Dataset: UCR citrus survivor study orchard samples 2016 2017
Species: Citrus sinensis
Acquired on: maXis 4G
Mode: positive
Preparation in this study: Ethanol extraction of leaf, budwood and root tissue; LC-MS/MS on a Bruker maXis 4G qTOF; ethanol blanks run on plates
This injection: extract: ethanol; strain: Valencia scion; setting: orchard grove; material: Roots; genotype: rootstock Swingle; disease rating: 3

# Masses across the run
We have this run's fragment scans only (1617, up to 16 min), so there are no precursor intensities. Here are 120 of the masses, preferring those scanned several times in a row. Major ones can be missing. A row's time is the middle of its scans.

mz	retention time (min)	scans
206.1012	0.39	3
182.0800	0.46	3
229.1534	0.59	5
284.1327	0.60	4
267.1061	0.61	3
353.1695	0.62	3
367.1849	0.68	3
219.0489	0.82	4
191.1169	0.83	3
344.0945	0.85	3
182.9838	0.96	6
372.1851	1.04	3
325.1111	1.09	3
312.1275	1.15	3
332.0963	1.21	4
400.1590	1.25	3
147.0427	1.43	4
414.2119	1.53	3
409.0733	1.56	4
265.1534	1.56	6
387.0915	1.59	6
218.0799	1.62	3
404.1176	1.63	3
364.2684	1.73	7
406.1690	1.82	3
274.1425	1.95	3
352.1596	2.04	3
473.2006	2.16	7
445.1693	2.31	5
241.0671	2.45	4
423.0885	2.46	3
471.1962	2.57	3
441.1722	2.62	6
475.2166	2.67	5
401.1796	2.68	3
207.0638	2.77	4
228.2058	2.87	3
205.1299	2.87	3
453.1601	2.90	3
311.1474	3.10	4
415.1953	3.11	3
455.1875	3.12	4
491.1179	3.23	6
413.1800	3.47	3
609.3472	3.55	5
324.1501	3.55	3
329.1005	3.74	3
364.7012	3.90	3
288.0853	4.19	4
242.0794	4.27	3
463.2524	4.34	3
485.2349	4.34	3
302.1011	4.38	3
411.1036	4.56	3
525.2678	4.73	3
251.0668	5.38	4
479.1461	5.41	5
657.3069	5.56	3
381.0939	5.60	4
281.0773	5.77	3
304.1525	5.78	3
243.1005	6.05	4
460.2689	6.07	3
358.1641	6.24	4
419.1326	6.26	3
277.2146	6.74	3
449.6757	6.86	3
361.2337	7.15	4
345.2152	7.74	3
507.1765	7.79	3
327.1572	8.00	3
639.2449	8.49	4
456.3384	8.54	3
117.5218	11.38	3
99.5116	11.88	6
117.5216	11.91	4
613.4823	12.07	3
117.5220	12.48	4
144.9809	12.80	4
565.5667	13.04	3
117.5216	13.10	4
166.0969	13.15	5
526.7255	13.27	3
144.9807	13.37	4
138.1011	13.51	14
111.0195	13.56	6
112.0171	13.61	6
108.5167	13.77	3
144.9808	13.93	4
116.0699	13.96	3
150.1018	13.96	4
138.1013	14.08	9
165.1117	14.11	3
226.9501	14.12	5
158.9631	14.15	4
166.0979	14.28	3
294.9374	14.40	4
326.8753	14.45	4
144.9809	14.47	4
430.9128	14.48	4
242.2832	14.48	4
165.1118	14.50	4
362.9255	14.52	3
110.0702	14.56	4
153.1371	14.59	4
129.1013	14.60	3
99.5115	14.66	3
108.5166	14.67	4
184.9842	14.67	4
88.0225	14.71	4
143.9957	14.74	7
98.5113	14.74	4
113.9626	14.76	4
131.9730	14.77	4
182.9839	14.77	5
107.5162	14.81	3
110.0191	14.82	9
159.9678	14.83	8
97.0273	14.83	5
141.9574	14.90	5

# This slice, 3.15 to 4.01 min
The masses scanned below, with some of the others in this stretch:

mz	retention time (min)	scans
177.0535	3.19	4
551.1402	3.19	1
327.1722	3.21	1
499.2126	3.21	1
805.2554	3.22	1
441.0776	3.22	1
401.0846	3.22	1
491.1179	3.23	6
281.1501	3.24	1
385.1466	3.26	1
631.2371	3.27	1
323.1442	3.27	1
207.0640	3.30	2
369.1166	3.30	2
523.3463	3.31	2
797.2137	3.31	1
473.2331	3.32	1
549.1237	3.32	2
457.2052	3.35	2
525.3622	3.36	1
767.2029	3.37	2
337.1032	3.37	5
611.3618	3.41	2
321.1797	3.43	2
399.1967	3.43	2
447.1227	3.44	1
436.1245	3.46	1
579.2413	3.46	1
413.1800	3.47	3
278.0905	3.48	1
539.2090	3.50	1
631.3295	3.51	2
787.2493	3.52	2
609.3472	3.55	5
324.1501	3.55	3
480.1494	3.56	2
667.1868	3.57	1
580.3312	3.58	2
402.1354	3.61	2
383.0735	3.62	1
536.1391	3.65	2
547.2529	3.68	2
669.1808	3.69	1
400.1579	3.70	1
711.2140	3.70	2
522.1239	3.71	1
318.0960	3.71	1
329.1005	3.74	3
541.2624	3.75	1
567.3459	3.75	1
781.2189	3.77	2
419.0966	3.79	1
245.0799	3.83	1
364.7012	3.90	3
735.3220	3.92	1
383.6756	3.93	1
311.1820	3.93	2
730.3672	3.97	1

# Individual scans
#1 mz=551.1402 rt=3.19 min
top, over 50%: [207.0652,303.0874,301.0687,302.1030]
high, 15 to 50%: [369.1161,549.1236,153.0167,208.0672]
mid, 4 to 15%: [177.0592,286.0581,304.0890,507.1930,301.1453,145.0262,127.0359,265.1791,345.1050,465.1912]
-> Ion C25H27O14+, likely [M+H]+ of C25H26O14; structure open. A better scan would help confirm this.

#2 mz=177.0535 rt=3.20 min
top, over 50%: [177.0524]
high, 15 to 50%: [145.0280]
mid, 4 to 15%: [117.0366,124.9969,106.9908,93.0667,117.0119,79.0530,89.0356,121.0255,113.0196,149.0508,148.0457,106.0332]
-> Losses from the precursor: CH4O to 145.0280. Ion C10H9O3+, likely [M+H]+ of C10H8O3; structure open.

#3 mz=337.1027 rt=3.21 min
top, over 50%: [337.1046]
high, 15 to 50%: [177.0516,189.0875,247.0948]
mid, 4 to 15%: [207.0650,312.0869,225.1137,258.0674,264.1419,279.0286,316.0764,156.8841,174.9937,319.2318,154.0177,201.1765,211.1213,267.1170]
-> Tentative composition C20H17O5+. A better scan would help confirm this.

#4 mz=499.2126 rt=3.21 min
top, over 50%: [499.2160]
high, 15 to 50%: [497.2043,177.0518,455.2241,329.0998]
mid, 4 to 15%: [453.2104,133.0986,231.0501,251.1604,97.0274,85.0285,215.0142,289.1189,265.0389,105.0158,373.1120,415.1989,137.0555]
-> Losses from the precursor: CO2 to 455.2241. Low-mass fragments fit 85.0285 C4H5O2+.

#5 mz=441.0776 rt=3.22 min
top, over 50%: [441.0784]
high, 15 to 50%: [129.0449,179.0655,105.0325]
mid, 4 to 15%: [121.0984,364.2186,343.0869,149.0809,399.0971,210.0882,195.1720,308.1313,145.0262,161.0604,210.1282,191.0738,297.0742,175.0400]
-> Composition C20H18NaO10+; not identified further. This ion alone may not settle the call.

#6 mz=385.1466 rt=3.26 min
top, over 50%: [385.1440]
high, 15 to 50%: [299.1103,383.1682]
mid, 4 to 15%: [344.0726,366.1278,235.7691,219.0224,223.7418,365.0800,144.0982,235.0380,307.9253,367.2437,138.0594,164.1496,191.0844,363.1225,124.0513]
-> [M+H]+ of C22H24O4S; best candidate, uncertain: Elafibranor, CSc1ccc(C(=O)C=Cc2cc(C)c(OC(C)(C)C(=O)O)c(C)c2)cc1.

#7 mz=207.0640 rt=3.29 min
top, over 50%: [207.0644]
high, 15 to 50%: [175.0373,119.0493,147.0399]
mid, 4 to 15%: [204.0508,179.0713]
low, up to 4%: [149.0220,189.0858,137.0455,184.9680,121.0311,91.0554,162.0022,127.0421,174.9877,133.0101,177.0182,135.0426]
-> Losses from the precursor: CH4O to 175.0373. Composition C11H11O4+; not identified further. A better scan would help confirm this.

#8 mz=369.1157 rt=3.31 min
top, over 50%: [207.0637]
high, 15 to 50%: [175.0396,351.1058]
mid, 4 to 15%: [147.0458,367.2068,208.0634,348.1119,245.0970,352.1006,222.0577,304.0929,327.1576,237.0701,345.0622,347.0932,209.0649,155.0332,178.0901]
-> Losses from the precursor: H2O to 351.1058, C6H10O5 to 207.0637. Ion C17H21O9+, likely [M+H]+ of C17H20O9; structure open.
Ranked candidates for C17H22O10 [M+H-H2O]+: Sinapoylhexoside, COc1cc(C=CC(=O)OC2OC(CO)C(O)C(O)C2O)cc(OC)c1O 14%; something else 86%

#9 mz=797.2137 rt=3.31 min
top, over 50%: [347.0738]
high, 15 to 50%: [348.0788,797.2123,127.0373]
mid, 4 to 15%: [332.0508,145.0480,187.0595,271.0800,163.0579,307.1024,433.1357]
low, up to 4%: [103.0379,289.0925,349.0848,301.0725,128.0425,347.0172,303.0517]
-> Ion C35H41O21+, likely [M+H]+ of C35H40O21; structure open.

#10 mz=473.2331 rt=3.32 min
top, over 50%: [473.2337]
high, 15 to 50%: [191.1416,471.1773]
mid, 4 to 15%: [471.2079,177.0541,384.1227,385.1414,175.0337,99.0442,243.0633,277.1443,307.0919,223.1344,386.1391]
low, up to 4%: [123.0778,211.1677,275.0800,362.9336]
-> Tentative composition C21H38NaO10+. This ion alone may not settle the call.

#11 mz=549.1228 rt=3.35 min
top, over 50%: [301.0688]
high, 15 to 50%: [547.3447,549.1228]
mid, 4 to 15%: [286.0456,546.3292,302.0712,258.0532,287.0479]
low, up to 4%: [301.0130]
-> Tentatively Luteolin 4'-methyl ether 7-(6''-malonylglucoside), COc1ccc(-c2cc(=O)c3c(O)cc(OC4OC(COC(=O)CC(=O)O)C(O)C(O)C4O)cc3o2)cc1O or a related isomer (C25H24O14, [M+H]+).
Ranked candidates: Luteolin 4'-methyl ether 7-(6''-malonylglucoside), COc1ccc(-c2cc(=O)c3c(O)cc(OC4OC(COC(=O)CC(=O)O)C(O)C(O)C4O)cc3o2)cc1O as [M+H]+ 17%; Chrysoeriol 7-O-(6''-malonyl-glucoside), COc1cc(-c2cc(=O)c3c(O)cc(OC4OC(COC(=O)CC(=O)O)C(O)C(O)C4O)cc3o2)ccc1O as [M+H]+ 6%; Peonidin 3-(6''-malonyl-glucoside), COc1cc(-c2[o+]c3cc(O)cc(O)c3cc2OC2OC(COC(=O)CC(=O)O)C(O)C(O)C2O)ccc1O as [M]+ 5%; something else 72%

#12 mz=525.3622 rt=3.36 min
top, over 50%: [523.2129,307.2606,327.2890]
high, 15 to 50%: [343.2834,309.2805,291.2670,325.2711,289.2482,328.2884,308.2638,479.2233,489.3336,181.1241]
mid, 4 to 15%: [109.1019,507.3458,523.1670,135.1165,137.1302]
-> Tentative composition C26H53O10+. A better scan would help confirm this.

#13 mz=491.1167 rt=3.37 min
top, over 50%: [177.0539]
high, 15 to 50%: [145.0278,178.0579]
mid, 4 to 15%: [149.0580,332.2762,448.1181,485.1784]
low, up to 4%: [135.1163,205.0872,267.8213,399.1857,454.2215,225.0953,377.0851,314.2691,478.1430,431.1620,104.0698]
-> Composition C23H23O12+; not identified further. A better scan would help confirm this.

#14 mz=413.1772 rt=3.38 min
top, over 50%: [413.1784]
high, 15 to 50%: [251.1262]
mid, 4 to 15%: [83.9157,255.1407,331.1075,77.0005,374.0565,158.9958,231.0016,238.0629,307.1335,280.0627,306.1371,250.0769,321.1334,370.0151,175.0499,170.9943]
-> Losses from the precursor: C6H10O5 to 251.1262. Composition C20H29O9+; not identified further. A better scan would help confirm this.

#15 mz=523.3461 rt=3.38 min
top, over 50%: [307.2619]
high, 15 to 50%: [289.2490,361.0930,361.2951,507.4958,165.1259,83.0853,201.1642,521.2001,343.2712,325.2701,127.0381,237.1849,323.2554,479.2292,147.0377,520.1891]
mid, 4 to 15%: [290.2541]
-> Losses from the precursor: C6H10O5 to 361.2951. Low-mass fragments fit 83.0853 C6H11+.

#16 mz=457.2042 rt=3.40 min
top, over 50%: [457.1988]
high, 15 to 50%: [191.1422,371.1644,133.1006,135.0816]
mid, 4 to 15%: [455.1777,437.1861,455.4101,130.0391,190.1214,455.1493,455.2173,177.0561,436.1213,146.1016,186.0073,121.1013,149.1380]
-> Losses from the precursor: C12H20O10 to 133.1006. Tentative composition C22H33O10+. A better scan would help confirm this.

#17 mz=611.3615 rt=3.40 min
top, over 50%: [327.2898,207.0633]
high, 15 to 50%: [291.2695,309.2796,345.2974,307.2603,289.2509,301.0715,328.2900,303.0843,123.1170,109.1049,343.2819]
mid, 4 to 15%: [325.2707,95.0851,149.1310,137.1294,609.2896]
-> Low-mass fragments fit 123.1170 C9H15+, 95.0851 C7H11+.

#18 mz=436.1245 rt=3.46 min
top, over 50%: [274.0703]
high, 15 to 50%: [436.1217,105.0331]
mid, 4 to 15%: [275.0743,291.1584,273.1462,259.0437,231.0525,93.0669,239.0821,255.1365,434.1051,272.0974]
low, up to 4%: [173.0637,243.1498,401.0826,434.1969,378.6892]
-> Losses from the precursor: C6H10O5 to 274.0703. Ion C20H22NO10+, likely [M+H]+ of C20H21NO10; structure open. A better scan would help confirm this.

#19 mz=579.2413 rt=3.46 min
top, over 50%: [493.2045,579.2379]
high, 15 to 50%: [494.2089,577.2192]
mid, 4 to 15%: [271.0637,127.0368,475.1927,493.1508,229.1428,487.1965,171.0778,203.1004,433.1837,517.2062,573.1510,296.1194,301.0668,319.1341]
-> Ion C27H40NaO12+, likely [M+Na]+ of C27H40O12; structure open. This ion alone may not settle the call.

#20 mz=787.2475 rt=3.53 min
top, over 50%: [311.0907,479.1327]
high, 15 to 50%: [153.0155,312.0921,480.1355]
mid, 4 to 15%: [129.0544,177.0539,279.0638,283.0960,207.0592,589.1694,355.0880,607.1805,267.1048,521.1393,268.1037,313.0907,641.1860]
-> Tentative composition C38H43O18+.

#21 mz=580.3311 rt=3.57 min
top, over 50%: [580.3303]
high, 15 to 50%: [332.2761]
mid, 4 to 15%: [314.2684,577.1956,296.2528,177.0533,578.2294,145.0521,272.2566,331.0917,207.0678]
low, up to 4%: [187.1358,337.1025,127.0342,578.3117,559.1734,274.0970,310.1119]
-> Tentative composition C27H50NO12+.

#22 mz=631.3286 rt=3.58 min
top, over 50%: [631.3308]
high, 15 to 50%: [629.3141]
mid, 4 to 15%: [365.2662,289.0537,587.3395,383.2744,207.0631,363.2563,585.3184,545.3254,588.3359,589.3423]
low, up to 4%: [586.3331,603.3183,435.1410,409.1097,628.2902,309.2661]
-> Losses from the precursor: CO2 to 587.3395, CH2O2 to 585.3184, C3H2O3 to 545.3254.

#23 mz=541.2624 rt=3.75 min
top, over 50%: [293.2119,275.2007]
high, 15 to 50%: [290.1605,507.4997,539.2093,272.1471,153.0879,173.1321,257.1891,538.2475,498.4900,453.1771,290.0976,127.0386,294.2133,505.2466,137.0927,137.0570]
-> Low-mass fragments fit 173.1321 C13H17+.

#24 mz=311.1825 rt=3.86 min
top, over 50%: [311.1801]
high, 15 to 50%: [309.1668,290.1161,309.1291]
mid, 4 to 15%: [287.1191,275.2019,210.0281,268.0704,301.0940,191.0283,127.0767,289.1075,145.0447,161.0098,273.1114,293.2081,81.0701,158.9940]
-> Tentative composition C17H27O5+. This spectrum alone may not be enough to confirm it.

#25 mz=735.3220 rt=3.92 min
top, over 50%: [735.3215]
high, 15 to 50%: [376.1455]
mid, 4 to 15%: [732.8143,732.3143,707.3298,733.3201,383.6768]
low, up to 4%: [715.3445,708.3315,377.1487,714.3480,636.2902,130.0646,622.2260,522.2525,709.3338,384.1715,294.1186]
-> Tentatively Citrusin II, CC1NC(=O)C2CCCN2C(=O)CNC(=O)CNC(=O)C(Cc2c[nH]c3ccccc23)NC(=O)C(Cc2ccccc2)NC(=O)C2CCCN2C1=O or a related isomer (C37H44N8O7, [M+Na]+).

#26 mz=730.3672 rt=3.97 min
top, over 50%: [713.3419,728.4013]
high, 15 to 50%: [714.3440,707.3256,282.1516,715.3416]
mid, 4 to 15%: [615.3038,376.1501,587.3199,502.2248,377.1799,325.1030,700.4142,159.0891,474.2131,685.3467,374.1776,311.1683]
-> Comes out with scan 25, and the two masses fit one molecule, C37H44N8O7, as [M+Na]+ there and [M+NH4]+ here. The ion is then C37H48N9O7+.

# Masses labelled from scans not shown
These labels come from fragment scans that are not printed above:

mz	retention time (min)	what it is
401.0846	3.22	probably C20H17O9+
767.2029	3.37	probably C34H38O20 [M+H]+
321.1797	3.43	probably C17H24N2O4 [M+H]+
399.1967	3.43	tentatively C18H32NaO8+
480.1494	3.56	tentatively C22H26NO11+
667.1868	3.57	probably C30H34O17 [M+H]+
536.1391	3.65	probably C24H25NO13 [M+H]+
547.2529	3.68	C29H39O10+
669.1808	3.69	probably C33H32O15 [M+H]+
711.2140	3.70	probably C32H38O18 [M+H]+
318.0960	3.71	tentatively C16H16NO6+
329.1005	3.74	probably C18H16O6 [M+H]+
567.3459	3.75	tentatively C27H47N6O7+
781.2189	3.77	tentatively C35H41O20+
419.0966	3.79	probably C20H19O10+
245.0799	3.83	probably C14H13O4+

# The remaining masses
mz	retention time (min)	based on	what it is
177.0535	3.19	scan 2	probably C10H8O3 [M+H]+
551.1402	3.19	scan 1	probably C25H26O14 [M+H]+
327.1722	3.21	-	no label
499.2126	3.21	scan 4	no label
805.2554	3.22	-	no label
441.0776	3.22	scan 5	probably C20H18NaO10+
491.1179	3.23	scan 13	probably C23H23O12+
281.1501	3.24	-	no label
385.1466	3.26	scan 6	tentatively Elafibranor, C22H24O4S [M+H]+
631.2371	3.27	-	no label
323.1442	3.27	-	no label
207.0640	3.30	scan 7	probably C11H11O4+
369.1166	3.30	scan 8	probably C17H20O9 [M+H]+
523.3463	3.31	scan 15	no label
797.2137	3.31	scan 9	probably C35H40O21 [M+H]+
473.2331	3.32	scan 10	tentatively C21H38NaO10+
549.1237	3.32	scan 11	tentatively Luteolin 4'-methyl ether 7-(6''-malonylglucoside) or an isomer, C25H24O14 [M+H]+
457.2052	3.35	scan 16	tentatively C22H33O10+
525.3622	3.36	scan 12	tentatively C26H53O10+
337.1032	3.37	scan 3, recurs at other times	tentatively C20H17O5+ (perhaps background, or a peak's tail)
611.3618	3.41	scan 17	no label
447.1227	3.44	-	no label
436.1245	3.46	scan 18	probably C20H21NO10 [M+H]+
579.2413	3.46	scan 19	probably C27H40O12 [M+Na]+
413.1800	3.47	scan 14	probably C20H29O9+
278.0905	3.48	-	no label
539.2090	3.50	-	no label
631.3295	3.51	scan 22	no label
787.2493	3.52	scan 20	tentatively C38H43O18+
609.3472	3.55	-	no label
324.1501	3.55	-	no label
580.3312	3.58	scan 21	tentatively C27H50NO12+
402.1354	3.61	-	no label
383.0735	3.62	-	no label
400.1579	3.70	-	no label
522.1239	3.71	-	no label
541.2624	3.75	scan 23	no label
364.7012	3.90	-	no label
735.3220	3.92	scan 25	tentatively Citrusin II or an isomer, C37H44N8O7 [M+Na]+
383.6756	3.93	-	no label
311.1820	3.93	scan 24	tentatively C17H27O5+
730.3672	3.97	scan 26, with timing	probably [M+NH4]+ of the molecule that gives 735.3220 (tentatively Citrusin II or an isomer)

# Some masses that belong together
- At 3.92 min, 2 masses probably come from one molecule, tentatively Citrusin II or an isomer (C37H44N8O7): 735.3220 [M+Na]+ and 730.3672 [M+NH4]+.